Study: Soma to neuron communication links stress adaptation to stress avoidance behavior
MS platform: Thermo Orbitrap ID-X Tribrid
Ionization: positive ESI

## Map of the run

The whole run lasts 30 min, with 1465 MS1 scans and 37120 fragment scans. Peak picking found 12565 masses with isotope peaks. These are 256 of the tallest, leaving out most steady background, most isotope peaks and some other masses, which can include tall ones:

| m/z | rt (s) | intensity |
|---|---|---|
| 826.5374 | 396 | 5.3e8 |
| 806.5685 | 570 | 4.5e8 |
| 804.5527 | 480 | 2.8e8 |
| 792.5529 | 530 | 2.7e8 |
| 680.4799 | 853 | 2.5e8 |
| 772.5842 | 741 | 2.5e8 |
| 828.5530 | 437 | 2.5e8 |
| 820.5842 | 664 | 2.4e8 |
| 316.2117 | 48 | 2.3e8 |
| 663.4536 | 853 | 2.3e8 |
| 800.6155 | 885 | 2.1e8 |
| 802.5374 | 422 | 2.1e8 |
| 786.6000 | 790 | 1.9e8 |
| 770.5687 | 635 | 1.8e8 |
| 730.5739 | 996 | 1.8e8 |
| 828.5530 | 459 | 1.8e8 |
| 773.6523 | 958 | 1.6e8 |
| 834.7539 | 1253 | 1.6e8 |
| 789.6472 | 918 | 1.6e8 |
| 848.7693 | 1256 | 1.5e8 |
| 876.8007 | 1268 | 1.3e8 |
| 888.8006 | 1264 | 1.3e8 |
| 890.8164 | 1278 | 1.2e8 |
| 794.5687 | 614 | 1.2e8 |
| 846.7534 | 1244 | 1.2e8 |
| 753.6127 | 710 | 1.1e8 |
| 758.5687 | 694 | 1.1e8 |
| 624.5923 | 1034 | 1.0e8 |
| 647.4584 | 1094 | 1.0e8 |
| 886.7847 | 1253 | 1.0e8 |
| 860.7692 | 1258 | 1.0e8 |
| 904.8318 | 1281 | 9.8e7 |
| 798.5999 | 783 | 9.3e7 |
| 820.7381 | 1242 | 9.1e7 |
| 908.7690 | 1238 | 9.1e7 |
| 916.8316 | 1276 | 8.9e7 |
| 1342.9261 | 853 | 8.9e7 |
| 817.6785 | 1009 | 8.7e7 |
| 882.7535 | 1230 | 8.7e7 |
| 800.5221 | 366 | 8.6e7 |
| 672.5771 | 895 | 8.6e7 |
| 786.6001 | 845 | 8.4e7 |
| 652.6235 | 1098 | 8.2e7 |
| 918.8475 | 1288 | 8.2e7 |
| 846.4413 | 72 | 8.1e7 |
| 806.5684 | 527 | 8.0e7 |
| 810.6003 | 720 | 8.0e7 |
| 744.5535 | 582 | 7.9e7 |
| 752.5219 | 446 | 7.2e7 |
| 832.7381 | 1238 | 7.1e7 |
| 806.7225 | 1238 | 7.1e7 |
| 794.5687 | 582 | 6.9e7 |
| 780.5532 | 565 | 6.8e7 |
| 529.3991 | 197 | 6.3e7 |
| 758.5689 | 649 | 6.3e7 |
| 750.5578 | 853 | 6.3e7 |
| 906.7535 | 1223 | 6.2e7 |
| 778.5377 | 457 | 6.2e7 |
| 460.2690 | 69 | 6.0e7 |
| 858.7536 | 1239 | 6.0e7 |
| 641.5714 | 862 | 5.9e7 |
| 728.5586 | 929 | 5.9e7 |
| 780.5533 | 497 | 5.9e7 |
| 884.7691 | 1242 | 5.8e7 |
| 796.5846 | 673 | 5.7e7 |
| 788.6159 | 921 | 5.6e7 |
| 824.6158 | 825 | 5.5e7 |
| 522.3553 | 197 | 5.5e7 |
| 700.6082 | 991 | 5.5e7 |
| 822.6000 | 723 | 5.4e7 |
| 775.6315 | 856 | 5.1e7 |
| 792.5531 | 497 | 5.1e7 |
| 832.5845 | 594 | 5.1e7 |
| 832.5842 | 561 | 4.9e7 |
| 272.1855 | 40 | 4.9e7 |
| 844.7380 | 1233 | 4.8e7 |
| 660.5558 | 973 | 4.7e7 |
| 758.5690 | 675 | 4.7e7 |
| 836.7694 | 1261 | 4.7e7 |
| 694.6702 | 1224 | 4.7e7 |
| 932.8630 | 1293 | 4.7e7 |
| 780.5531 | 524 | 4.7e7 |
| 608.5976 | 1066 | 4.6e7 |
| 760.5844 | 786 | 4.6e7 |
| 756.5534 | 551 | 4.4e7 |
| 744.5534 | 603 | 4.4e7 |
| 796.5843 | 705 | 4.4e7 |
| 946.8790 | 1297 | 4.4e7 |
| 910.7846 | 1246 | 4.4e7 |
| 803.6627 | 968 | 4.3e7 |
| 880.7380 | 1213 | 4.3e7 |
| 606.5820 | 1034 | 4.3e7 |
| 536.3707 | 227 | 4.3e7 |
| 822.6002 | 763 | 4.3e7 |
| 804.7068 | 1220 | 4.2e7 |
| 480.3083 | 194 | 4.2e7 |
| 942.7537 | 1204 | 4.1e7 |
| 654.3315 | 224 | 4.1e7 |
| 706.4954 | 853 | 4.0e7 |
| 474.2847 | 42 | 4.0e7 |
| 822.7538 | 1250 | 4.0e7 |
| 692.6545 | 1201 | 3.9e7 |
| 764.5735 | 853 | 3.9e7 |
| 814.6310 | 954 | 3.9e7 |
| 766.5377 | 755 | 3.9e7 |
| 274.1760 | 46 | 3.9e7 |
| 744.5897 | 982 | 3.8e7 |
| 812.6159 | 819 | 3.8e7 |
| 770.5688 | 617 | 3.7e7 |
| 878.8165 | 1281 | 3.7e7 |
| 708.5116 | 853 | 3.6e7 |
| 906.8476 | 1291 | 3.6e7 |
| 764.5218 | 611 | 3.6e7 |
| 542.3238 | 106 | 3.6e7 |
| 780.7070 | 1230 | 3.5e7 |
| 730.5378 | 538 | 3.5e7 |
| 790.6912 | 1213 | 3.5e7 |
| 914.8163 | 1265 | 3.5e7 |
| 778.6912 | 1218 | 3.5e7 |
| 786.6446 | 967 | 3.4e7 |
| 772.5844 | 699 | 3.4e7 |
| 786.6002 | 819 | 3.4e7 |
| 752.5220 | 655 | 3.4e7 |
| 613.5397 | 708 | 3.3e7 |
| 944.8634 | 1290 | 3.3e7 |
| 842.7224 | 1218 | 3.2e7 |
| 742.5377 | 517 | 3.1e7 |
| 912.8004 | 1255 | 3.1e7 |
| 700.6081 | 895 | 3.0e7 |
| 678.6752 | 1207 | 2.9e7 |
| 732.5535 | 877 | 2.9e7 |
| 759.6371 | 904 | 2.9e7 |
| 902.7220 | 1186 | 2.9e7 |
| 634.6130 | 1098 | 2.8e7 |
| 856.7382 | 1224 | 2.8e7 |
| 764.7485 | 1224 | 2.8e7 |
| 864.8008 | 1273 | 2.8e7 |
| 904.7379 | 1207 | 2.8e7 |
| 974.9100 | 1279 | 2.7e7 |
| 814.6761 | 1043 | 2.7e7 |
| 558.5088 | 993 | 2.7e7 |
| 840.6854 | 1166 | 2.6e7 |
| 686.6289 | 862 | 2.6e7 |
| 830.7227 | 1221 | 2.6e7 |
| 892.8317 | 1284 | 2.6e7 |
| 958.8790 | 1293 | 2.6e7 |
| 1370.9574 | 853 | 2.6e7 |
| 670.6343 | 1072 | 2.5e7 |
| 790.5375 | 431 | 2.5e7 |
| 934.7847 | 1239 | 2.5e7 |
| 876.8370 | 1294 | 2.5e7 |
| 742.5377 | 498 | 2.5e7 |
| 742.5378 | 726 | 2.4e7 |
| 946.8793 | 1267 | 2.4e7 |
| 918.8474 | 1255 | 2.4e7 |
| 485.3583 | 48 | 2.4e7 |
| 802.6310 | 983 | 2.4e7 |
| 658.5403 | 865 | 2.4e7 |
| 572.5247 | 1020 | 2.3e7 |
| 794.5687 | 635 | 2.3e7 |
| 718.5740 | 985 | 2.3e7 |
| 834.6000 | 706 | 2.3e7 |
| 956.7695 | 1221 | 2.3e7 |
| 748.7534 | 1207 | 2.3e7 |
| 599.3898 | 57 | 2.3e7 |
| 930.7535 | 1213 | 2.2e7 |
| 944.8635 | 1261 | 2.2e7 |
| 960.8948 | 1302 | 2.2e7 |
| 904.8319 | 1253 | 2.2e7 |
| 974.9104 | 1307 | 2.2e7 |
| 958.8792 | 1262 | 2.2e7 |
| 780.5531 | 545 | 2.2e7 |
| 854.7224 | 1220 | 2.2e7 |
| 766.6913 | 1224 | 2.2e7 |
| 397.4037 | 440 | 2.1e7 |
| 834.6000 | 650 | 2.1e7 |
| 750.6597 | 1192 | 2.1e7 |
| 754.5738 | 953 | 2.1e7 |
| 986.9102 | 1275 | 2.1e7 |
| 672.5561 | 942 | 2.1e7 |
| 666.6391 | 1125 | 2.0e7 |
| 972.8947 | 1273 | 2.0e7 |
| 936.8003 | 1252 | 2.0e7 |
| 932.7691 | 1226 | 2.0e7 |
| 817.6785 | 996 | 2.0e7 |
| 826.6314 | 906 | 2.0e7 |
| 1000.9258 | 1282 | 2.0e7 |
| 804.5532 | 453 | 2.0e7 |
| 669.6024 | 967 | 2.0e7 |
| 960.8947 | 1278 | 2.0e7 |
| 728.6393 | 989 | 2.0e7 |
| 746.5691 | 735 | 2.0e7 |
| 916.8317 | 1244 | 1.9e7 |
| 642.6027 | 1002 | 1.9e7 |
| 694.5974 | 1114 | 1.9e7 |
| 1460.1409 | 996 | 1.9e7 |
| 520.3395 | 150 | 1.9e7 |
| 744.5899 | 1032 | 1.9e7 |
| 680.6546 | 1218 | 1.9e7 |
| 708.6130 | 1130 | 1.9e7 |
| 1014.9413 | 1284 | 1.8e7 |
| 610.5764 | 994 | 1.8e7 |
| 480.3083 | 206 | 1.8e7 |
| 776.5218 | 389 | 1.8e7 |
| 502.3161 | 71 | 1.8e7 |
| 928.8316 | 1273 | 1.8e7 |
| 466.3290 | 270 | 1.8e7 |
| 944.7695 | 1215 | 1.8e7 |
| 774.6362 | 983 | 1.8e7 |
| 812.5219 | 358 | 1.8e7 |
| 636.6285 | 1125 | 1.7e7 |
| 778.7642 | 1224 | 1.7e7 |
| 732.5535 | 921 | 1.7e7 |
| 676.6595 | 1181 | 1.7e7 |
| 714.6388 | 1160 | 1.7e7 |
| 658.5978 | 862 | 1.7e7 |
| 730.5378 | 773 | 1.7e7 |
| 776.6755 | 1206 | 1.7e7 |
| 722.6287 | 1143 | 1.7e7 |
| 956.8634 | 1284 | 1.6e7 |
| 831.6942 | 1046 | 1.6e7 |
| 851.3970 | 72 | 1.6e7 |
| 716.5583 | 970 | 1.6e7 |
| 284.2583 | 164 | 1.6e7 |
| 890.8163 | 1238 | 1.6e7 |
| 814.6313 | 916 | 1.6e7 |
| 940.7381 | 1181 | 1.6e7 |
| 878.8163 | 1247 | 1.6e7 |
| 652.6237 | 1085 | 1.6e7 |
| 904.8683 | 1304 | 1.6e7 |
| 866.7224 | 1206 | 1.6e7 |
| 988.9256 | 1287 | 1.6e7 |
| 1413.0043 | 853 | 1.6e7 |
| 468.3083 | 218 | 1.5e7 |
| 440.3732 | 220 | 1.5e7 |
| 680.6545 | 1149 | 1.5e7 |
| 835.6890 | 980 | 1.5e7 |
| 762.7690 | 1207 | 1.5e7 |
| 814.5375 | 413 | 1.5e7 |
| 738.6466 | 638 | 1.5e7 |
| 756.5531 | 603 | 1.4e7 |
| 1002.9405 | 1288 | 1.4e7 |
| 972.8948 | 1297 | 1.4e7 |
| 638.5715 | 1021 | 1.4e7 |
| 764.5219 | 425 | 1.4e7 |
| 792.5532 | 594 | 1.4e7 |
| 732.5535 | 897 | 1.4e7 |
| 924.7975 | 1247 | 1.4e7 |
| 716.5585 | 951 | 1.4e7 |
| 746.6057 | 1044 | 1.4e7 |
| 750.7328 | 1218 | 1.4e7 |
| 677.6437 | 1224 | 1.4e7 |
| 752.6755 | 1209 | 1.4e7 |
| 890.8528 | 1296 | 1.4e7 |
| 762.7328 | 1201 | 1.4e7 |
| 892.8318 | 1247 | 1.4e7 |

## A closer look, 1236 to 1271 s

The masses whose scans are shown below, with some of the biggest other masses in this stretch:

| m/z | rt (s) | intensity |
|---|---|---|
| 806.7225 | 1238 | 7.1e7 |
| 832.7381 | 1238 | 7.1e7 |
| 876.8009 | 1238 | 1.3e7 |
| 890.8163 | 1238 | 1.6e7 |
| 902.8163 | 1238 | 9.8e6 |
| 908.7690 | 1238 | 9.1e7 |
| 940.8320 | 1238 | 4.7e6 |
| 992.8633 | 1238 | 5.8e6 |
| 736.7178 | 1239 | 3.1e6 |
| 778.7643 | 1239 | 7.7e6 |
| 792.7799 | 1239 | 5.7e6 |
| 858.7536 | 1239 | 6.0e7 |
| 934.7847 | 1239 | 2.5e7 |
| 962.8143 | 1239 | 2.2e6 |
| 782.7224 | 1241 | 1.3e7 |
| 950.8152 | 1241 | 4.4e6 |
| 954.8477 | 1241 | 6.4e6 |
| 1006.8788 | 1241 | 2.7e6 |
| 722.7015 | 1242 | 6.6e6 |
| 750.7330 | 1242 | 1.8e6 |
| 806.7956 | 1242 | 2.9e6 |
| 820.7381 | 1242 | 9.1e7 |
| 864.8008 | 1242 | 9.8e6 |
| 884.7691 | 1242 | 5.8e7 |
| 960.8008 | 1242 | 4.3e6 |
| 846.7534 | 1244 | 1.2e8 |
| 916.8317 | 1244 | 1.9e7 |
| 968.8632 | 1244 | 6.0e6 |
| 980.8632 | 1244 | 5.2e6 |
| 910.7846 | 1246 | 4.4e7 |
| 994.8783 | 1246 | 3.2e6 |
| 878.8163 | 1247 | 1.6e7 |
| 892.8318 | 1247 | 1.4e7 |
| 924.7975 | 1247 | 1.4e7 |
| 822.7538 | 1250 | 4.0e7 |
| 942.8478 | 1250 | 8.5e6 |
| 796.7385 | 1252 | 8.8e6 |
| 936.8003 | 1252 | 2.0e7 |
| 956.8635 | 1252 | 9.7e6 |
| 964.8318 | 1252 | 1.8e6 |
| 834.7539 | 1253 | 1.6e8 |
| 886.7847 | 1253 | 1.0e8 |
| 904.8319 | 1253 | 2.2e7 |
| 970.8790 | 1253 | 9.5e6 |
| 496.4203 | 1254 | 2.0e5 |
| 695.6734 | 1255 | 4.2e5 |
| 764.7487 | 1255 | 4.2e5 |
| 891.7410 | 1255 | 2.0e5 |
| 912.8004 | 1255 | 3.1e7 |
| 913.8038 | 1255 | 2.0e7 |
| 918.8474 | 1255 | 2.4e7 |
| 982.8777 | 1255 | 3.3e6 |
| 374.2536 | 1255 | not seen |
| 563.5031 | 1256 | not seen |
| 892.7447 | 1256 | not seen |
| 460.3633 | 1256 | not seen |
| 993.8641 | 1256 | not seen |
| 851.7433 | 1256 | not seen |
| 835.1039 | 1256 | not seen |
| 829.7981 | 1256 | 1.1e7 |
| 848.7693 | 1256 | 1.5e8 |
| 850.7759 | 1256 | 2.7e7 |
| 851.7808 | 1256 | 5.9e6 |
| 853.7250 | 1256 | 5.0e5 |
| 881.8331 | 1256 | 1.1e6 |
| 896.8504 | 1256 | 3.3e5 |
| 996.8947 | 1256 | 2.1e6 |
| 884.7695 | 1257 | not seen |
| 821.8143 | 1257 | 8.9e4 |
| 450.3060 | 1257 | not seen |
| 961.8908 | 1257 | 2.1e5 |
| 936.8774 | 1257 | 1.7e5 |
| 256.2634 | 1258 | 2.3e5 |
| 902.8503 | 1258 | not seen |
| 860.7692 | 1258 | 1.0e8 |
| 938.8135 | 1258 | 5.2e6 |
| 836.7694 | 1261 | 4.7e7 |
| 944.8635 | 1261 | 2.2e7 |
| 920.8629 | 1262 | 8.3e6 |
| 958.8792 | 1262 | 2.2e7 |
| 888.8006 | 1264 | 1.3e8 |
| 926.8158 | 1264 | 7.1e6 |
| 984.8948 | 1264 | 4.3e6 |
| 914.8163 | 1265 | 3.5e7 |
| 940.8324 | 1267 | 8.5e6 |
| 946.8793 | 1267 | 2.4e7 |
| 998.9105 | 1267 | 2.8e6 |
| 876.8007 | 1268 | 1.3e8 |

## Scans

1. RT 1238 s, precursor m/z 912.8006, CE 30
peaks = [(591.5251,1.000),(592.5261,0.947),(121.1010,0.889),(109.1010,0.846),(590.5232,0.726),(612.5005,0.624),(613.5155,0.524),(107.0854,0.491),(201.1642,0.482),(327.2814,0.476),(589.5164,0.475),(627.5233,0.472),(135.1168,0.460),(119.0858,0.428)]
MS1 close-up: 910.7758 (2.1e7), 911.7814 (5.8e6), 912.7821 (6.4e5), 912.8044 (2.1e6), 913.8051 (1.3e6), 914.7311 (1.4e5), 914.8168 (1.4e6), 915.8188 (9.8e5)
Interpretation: Composition C58H106NO6+; not identified further.

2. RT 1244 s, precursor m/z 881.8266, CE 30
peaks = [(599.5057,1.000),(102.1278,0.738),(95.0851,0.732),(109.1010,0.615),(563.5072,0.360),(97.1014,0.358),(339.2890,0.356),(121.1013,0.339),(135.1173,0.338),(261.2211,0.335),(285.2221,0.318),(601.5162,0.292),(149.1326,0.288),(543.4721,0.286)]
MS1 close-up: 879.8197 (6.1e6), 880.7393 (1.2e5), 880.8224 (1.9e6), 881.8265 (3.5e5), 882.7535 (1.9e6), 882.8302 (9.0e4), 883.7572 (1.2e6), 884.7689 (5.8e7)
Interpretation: Best ion formula, uncertain: C54H109N2O6+. Another ion of the same compound would help confirm this.
Fragment ions: 95.0851: C7H11+ | 97.1014: C7H13+ | 102.1278: C6H16N+ | 109.1010: C8H13+ | 121.1013: C9H13+ | 135.1173: C10H15+ | 149.1326: C11H17+ | 261.2211: C18H29O+ | 339.2890: C21H39O3+ | 543.4721: C31H63N2O5+

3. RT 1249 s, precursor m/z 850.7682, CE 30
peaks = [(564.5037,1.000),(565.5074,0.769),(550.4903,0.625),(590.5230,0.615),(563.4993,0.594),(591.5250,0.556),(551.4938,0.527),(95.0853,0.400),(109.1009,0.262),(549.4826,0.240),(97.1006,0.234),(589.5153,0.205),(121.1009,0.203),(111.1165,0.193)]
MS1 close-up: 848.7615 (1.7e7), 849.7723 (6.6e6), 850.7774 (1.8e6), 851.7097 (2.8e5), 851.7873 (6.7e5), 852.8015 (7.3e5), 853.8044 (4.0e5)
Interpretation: Small ions: 121.1009 C9H13+, 111.1165 C8H15+, 109.1009 C8H13+, 97.1006 C7H13+, 95.0853 C7H11+.

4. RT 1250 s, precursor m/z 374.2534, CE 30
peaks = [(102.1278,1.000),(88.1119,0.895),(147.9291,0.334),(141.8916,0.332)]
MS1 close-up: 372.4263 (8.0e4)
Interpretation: Best ion formula, uncertain: C19H36NO6+.
Fragment ions: 88.1119: C5H14N+ | 102.1278: C6H16N+

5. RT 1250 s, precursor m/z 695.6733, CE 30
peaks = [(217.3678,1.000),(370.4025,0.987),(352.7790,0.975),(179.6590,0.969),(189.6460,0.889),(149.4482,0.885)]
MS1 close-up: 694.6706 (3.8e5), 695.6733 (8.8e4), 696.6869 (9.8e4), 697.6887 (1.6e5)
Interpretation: Best ion formula, uncertain: C44H88NO4+. The selected precursor is its M+1 isotope peak.

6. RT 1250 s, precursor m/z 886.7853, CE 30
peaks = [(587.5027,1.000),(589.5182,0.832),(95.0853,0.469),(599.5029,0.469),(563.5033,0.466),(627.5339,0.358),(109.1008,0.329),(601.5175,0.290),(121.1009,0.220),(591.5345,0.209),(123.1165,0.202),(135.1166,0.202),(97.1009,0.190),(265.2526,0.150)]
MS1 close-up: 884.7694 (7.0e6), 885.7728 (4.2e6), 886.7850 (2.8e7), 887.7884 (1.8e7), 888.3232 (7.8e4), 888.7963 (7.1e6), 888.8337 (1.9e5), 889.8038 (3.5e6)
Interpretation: [M+NH4]+ of TG 53:4, C56H100O6 (rule-based lipid annotation).
Fragment ions: 95.0853: C7H11+ | 97.1009: C7H13+ | 109.1008: C8H13+ | 121.1009: C9H13+ | 123.1165: C9H15+ | 135.1166: C10H15+ | 265.2526: C18H33O+ | 563.5033: C36H67O4+ | 587.5027: C38H67O4+ | 589.5182: C38H69O4+ | 591.5345: C38H71O4+ | 599.5029: C39H67O4+ | 601.5175: C39H69O4+ | 627.5339: C41H71O4+

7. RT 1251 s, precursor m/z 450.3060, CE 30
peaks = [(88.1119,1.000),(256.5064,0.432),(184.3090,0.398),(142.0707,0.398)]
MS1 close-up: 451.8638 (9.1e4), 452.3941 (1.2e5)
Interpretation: Best ion formula, uncertain: C22H44NO8+. Another ion of the same compound would help confirm this.

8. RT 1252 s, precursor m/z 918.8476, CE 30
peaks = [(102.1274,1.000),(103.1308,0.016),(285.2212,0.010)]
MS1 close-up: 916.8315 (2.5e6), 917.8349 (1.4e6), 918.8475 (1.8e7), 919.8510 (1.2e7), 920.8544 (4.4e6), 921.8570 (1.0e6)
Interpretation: Composition C58H112NO6+; not identified further. Class: Glycerolipids.

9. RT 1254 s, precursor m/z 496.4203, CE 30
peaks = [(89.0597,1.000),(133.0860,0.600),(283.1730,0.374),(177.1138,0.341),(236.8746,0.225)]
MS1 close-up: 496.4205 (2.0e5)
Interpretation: Composition C26H58NO7+; not identified further. Class: Organooxygen compounds.

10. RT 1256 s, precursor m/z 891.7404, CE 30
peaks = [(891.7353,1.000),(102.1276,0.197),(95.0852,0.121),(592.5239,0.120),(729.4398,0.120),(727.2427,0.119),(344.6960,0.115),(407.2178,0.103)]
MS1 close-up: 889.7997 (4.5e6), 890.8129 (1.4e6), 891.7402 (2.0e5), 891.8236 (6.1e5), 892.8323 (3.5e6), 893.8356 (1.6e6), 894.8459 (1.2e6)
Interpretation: Appears at about the same time as scan 6, and together they fit one molecule, C56H100O6, as [M+NH4]+ there and [M+Na]+ here. The ion is then C56H100NaO6+.

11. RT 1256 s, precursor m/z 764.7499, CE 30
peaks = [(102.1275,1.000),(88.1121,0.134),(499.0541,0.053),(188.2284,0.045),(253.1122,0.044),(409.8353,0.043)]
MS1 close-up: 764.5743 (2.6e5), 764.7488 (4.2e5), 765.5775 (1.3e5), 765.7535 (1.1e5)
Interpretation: Best ion formula, uncertain: C49H98NO4+. A better scan would help confirm this.

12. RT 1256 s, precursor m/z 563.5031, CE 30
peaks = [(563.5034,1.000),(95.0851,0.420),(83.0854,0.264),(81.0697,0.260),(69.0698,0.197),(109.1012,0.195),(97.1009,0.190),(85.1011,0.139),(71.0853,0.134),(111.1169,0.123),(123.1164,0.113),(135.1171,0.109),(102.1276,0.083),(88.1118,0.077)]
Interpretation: C36H67O4+; most likely C36H68O5 as [M+H-H2O]+. No structure assigned.
Fragment ions: 69.0698: C5H9+ | 71.0853: C5H11+ | 81.0697: C6H9+ | 83.0854: C6H11+ | 85.1011: C6H13+ | 95.0851: C7H11+ | 97.1009: C7H13+ | 109.1012: C8H13+ | 111.1169: C8H15+ | 123.1164: C9H15+ | 135.1171: C10H15+ | 563.5034: C36H67O4+ (precursor)

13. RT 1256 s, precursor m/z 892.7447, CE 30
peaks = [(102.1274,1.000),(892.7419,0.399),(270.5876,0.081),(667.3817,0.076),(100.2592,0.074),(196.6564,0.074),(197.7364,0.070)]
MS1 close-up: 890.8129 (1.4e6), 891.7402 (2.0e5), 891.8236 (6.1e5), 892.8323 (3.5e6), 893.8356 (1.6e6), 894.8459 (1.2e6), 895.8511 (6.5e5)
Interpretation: Best ion formula, uncertain: C56H100NaO6+. The selected precursor is its M+1 isotope peak.

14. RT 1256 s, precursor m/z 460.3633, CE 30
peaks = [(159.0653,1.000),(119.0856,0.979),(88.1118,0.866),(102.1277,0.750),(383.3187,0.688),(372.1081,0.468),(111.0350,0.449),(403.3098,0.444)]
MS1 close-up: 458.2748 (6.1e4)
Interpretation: Composition C25H50NO6+; not identified further.
Fragment ions: 119.0856: C9H11+ | 159.0653: C7H11O4+

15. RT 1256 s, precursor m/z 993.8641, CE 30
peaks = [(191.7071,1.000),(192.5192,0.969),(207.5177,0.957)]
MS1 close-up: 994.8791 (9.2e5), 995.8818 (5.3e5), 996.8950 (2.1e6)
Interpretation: Best ion formula, uncertain: C64H114NO6+. The selected precursor is its M+1 isotope peak.

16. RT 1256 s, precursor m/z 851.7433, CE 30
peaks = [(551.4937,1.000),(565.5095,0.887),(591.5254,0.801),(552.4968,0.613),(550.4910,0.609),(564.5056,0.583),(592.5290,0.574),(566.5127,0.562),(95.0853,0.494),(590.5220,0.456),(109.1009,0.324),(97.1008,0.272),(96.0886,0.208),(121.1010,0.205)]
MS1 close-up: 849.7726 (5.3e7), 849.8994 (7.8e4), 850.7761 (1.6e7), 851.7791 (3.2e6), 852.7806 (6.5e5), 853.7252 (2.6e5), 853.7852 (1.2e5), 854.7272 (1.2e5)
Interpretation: Small ions: 121.1010 C9H13+, 109.1009 C8H13+, 97.1008 C7H13+, 95.0853 C7H11+.

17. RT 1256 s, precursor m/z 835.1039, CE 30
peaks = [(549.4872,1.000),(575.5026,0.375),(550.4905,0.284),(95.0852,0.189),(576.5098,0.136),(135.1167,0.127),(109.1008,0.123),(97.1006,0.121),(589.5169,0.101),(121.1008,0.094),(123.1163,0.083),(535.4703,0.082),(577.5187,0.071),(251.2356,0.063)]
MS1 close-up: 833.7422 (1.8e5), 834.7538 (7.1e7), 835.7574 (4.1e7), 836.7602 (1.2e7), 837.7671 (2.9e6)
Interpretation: Small ions: 135.1167 C10H15+, 123.1163 C9H15+, 121.1008 C9H13+, 109.1008 C8H13+, 97.1006 C7H13+, 95.0852 C7H11+.

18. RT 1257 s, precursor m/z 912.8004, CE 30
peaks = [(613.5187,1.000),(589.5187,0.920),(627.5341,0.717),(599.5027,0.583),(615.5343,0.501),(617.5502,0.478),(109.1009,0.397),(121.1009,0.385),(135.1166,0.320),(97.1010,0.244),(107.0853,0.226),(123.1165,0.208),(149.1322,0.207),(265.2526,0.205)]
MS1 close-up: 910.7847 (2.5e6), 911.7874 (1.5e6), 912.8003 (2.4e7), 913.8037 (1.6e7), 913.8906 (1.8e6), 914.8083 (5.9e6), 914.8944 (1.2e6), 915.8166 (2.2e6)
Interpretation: [M+NH4]+ of TG 55:5, C58H102O6 (rule-based lipid annotation).
Fragment ions: 97.1010: C7H13+ | 107.0853: C8H11+ | 109.1009: C8H13+ | 121.1009: C9H13+ | 123.1165: C9H15+ | 135.1166: C10H15+ | 149.1322: C11H17+ | 265.2526: C18H33O+ | 589.5187: C38H69O4+ | 599.5027: C39H67O4+ | 613.5187: C40H69O4+ | 615.5343: C40H71O4+ | 617.5502: C40H73O4+ | 627.5341: C41H71O4+

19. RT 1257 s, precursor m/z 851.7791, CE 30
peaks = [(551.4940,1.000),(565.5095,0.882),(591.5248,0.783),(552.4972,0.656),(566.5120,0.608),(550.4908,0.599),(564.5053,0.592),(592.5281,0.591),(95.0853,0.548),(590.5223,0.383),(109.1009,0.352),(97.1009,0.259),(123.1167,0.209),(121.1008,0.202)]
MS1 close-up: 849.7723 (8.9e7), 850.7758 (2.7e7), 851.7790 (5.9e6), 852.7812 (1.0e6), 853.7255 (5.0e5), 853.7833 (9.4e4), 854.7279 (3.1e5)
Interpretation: Composition C52H103N2O6+; not identified further. Another ion of the same compound would help confirm this.
Fragment ions: 95.0853: C7H11+ | 97.1009: C7H13+ | 109.1009: C8H13+ | 121.1008: C9H13+ | 123.1167: C9H15+ | 552.4972: C34H66NO4+ | 566.5120: C35H68NO4+ | 592.5281: C37H70NO4+

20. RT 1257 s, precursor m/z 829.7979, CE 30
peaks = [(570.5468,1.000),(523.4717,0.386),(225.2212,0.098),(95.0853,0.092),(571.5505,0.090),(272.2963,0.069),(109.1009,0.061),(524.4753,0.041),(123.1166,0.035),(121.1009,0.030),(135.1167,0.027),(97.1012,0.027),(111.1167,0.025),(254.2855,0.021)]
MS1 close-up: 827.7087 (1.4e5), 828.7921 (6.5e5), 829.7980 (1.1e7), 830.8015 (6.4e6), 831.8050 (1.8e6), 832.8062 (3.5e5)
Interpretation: Small ions: 109.1009 C8H13+, 95.0853 C7H11+.

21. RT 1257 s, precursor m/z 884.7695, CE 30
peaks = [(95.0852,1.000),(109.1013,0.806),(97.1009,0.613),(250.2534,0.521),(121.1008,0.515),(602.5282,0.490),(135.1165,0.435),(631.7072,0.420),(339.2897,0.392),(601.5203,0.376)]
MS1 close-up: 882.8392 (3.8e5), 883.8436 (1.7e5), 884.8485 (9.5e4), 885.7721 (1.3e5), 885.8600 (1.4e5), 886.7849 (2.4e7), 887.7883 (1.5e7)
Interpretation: C56H102NO6+; most likely C56H98O6 as [M+NH4]+. No structure assigned. Class: Glycerolipids.
Fragment ions: 95.0852: C7H11+ | 97.1009: C7H13+ | 109.1013: C8H13+ | 121.1008: C9H13+ | 135.1165: C10H15+

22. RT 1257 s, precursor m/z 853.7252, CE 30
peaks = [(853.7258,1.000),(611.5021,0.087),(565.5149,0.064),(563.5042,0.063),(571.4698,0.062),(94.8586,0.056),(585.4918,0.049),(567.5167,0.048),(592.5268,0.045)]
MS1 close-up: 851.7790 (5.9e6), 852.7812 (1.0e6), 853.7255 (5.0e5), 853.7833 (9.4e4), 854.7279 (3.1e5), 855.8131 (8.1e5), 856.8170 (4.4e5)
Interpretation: Best ion formula, uncertain: C53H98NaO6+. A better scan would help confirm this.

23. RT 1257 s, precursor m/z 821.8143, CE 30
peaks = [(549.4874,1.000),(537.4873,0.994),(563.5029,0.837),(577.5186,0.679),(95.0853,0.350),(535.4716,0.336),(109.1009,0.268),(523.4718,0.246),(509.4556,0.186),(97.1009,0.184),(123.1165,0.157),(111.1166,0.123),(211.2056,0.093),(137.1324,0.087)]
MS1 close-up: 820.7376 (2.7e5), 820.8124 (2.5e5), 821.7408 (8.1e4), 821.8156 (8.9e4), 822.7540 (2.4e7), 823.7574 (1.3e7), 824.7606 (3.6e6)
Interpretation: Small ions: 137.1324 C10H17+, 123.1165 C9H15+, 111.1166 C8H15+, 109.1009 C8H13+, 97.1009 C7H13+, 95.0853 C7H11+.

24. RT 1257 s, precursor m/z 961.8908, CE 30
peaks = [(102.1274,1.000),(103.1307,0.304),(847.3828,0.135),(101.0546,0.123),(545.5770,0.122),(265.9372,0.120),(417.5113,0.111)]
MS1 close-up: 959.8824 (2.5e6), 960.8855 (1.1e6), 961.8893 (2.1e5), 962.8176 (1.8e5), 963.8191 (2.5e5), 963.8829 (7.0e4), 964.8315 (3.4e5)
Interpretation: Composition C60H117N2O6+; not identified further. Another ion of the same compound would help confirm this.
Fragment ions: 102.1274: C6H16N+ | 545.5770: C37H73N2+

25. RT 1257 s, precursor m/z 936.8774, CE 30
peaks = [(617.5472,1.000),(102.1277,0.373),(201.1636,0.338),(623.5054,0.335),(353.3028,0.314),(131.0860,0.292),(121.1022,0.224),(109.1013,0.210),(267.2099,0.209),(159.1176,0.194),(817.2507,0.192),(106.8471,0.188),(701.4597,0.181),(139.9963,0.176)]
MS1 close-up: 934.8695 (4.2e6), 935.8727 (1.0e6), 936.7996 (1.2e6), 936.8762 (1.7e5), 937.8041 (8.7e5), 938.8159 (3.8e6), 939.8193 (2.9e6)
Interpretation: Small ions: 109.1013 C8H13+, 102.1277 C6H16N+. The spectrum may be mixed.

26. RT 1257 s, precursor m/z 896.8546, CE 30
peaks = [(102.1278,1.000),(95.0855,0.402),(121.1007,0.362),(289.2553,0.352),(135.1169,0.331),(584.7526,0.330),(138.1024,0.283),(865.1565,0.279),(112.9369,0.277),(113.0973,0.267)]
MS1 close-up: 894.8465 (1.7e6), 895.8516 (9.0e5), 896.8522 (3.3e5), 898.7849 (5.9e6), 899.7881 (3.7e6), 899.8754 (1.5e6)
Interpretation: Best ion formula, uncertain: C56H112NO6+. The selected precursor is its M+2 isotope peak.

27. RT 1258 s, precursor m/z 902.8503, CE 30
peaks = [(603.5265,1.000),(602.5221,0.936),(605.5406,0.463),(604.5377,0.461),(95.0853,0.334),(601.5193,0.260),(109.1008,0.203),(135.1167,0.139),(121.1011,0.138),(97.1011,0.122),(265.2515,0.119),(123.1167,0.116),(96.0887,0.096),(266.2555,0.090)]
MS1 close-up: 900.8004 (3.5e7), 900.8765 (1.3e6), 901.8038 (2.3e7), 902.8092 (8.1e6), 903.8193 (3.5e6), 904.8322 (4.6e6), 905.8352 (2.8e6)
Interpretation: Small ions: 135.1167 C10H15+, 123.1167 C9H15+, 121.1011 C9H13+, 109.1008 C8H13+, 97.1011 C7H13+, 95.0853 C7H11+.

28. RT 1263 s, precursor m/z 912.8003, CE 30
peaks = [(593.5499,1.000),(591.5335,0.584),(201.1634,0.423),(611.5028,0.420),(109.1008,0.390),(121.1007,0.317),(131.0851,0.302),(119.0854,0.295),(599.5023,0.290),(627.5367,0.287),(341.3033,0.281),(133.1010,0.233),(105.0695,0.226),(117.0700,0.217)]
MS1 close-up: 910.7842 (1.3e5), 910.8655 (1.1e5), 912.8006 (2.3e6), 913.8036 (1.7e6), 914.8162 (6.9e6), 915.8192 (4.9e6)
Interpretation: Lipid: TG 55:5 (C58H102O6, [M+NH4]+).
Fragment ions: 105.0695: C8H9+ | 109.1008: C8H13+ | 117.0700: C9H9+ | 119.0854: C9H11+ | 121.1007: C9H13+ | 131.0851: C10H11+ | 133.1010: C10H13+ | 201.1634: C15H21+ | 341.3033: C21H41O3+ | 591.5335: C38H71O4+ | 593.5499: C38H73O4+ | 599.5023: C39H67O4+ | 611.5028: C40H67O4+

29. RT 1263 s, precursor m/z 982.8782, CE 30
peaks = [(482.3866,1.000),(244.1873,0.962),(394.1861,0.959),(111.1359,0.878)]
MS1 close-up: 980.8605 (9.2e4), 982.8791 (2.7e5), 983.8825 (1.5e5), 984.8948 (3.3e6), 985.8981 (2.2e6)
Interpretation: Best ion formula, uncertain: C63H116NO6+. A better scan would help confirm this. Much of the strong signal is not assigned to this ion.

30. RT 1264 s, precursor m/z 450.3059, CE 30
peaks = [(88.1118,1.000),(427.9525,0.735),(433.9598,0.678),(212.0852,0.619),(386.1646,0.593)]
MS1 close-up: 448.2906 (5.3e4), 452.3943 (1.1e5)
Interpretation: Best ion formula, uncertain: C22H44NO8+. Another ion of the same compound would help confirm this. Much of the strong signal is not assigned to this ion.

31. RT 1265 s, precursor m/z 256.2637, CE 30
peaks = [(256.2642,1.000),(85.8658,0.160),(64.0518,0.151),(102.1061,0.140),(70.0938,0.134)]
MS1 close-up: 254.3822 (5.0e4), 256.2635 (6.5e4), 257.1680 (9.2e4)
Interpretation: Best ion formula, uncertain: C16H34NO+. May be an in-source fragment.

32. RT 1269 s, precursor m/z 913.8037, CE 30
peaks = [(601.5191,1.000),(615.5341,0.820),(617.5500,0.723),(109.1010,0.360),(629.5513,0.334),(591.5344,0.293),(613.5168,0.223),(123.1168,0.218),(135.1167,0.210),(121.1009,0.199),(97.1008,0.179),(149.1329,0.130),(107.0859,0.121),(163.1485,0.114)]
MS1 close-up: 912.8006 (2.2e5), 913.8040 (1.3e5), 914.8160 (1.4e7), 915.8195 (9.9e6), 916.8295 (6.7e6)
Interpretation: Best ion formula, uncertain: C58H106NO6+.

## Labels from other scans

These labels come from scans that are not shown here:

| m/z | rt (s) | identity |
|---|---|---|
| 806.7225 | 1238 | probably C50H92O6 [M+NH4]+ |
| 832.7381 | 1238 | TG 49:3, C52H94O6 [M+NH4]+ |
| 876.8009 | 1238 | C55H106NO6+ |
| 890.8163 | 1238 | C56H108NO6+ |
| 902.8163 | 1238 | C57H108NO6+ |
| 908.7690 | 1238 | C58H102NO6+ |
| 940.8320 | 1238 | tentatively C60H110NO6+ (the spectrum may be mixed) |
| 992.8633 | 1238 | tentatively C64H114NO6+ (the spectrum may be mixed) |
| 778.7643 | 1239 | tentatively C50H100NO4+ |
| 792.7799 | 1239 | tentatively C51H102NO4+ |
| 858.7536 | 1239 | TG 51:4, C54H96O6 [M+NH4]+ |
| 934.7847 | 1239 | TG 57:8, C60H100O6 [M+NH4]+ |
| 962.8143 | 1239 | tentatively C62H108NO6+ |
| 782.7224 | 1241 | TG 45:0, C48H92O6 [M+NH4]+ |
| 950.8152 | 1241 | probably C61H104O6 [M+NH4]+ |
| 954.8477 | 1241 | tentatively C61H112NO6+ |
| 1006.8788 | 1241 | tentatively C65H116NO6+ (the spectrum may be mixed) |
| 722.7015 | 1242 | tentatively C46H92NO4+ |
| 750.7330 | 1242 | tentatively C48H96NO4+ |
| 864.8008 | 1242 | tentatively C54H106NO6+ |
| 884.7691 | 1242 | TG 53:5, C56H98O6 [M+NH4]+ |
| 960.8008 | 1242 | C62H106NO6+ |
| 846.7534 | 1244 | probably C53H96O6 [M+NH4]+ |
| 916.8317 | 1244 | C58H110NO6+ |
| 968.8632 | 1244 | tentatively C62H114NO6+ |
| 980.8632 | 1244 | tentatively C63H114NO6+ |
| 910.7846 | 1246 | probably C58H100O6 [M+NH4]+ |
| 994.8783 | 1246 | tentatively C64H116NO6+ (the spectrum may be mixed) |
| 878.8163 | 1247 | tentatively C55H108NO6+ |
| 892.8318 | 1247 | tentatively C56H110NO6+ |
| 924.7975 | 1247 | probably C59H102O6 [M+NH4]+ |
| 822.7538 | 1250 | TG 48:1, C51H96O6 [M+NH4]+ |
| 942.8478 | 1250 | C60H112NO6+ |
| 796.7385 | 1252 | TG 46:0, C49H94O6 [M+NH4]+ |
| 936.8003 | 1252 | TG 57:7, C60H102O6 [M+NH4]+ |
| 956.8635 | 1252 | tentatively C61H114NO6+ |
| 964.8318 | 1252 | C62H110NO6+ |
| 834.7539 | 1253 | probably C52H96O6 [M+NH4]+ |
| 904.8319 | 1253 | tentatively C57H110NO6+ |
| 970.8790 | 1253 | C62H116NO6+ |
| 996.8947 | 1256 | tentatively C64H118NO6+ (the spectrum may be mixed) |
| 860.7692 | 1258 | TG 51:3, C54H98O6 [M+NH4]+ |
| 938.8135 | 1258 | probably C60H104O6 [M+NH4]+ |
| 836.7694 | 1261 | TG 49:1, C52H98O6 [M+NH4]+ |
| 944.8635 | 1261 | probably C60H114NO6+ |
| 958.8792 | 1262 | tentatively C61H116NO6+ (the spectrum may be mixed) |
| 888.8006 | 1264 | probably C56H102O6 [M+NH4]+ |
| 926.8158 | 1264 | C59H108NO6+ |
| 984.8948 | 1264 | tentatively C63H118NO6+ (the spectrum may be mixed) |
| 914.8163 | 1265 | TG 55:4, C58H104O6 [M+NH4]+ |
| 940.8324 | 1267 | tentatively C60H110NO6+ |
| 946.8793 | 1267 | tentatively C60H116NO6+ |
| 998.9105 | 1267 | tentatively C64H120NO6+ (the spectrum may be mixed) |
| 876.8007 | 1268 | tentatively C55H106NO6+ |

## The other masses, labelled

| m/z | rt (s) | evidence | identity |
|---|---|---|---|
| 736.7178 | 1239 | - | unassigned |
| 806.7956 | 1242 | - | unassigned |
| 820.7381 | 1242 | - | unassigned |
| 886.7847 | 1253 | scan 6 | TG 53:4, C56H100O6 [M+NH4]+ |
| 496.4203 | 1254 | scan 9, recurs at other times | C26H58NO7+ (perhaps background, or a peak's tail) |
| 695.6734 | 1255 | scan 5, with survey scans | probably an isotope peak of 694.6702 |
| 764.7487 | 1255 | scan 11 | tentatively C49H98NO4+ |
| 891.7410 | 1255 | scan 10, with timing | probably [M+Na]+ of the molecule that gives 886.7847 (TG 53:4) |
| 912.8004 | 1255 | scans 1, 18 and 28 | TG 55:5, C58H102O6 [M+NH4]+ |
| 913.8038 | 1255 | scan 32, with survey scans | probably an isotope peak of 912.8004 |
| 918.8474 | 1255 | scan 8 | C58H112NO6+ |
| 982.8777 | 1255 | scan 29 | tentatively C63H116NO6+ (the spectrum may be mixed) |
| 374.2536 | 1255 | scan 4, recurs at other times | tentatively C19H36NO6+ (not in the survey scan, so doubtful) (perhaps background, or a peak's tail) |
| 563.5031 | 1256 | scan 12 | probably C36H68O5 [M+H-H2O]+ (not in the survey scan, so doubtful) |
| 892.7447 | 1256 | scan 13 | perhaps an isotope peak of C56H100NaO6+ (not in the survey scan, so doubtful) |
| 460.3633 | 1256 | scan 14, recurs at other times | C25H50NO6+ (not in the survey scan, so doubtful) (perhaps background, or a peak's tail) |
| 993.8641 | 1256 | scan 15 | perhaps an isotope peak of C64H114NO6+ (not in the survey scan, so doubtful) |
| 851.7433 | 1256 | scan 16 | unassigned |
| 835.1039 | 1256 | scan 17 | unassigned |
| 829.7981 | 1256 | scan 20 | unassigned |
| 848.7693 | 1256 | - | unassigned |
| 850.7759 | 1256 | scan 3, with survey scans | probably an isotope peak of 848.7693 |
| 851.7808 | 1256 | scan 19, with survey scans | probably an isotope peak of 848.7693, and not the ion that its scan alone suggests |
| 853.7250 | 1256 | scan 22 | tentatively C53H98NaO6+ |
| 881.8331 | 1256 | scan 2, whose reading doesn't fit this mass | unassigned |
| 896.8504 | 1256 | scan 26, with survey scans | probably an isotope peak of 895.8505 |
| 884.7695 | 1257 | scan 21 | probably C56H98O6 [M+NH4]+ (not in the survey scan, so doubtful) |
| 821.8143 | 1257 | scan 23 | unassigned |
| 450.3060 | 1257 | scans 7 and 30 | tentatively C22H44NO8+ (not in the survey scan, so doubtful) |
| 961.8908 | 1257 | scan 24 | probably C60H117N2O6+ |
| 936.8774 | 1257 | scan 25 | unassigned |
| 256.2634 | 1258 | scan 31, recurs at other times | tentatively C16H34NO+ (perhaps background, or a peak's tail) |
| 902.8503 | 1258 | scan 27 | unassigned |
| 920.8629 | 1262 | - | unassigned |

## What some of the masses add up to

- At 1253 s, 2 masses probably come from one molecule, TG 53:4 (C56H100O6): 886.7847 [M+NH4]+ and 891.7410 [M+Na]+.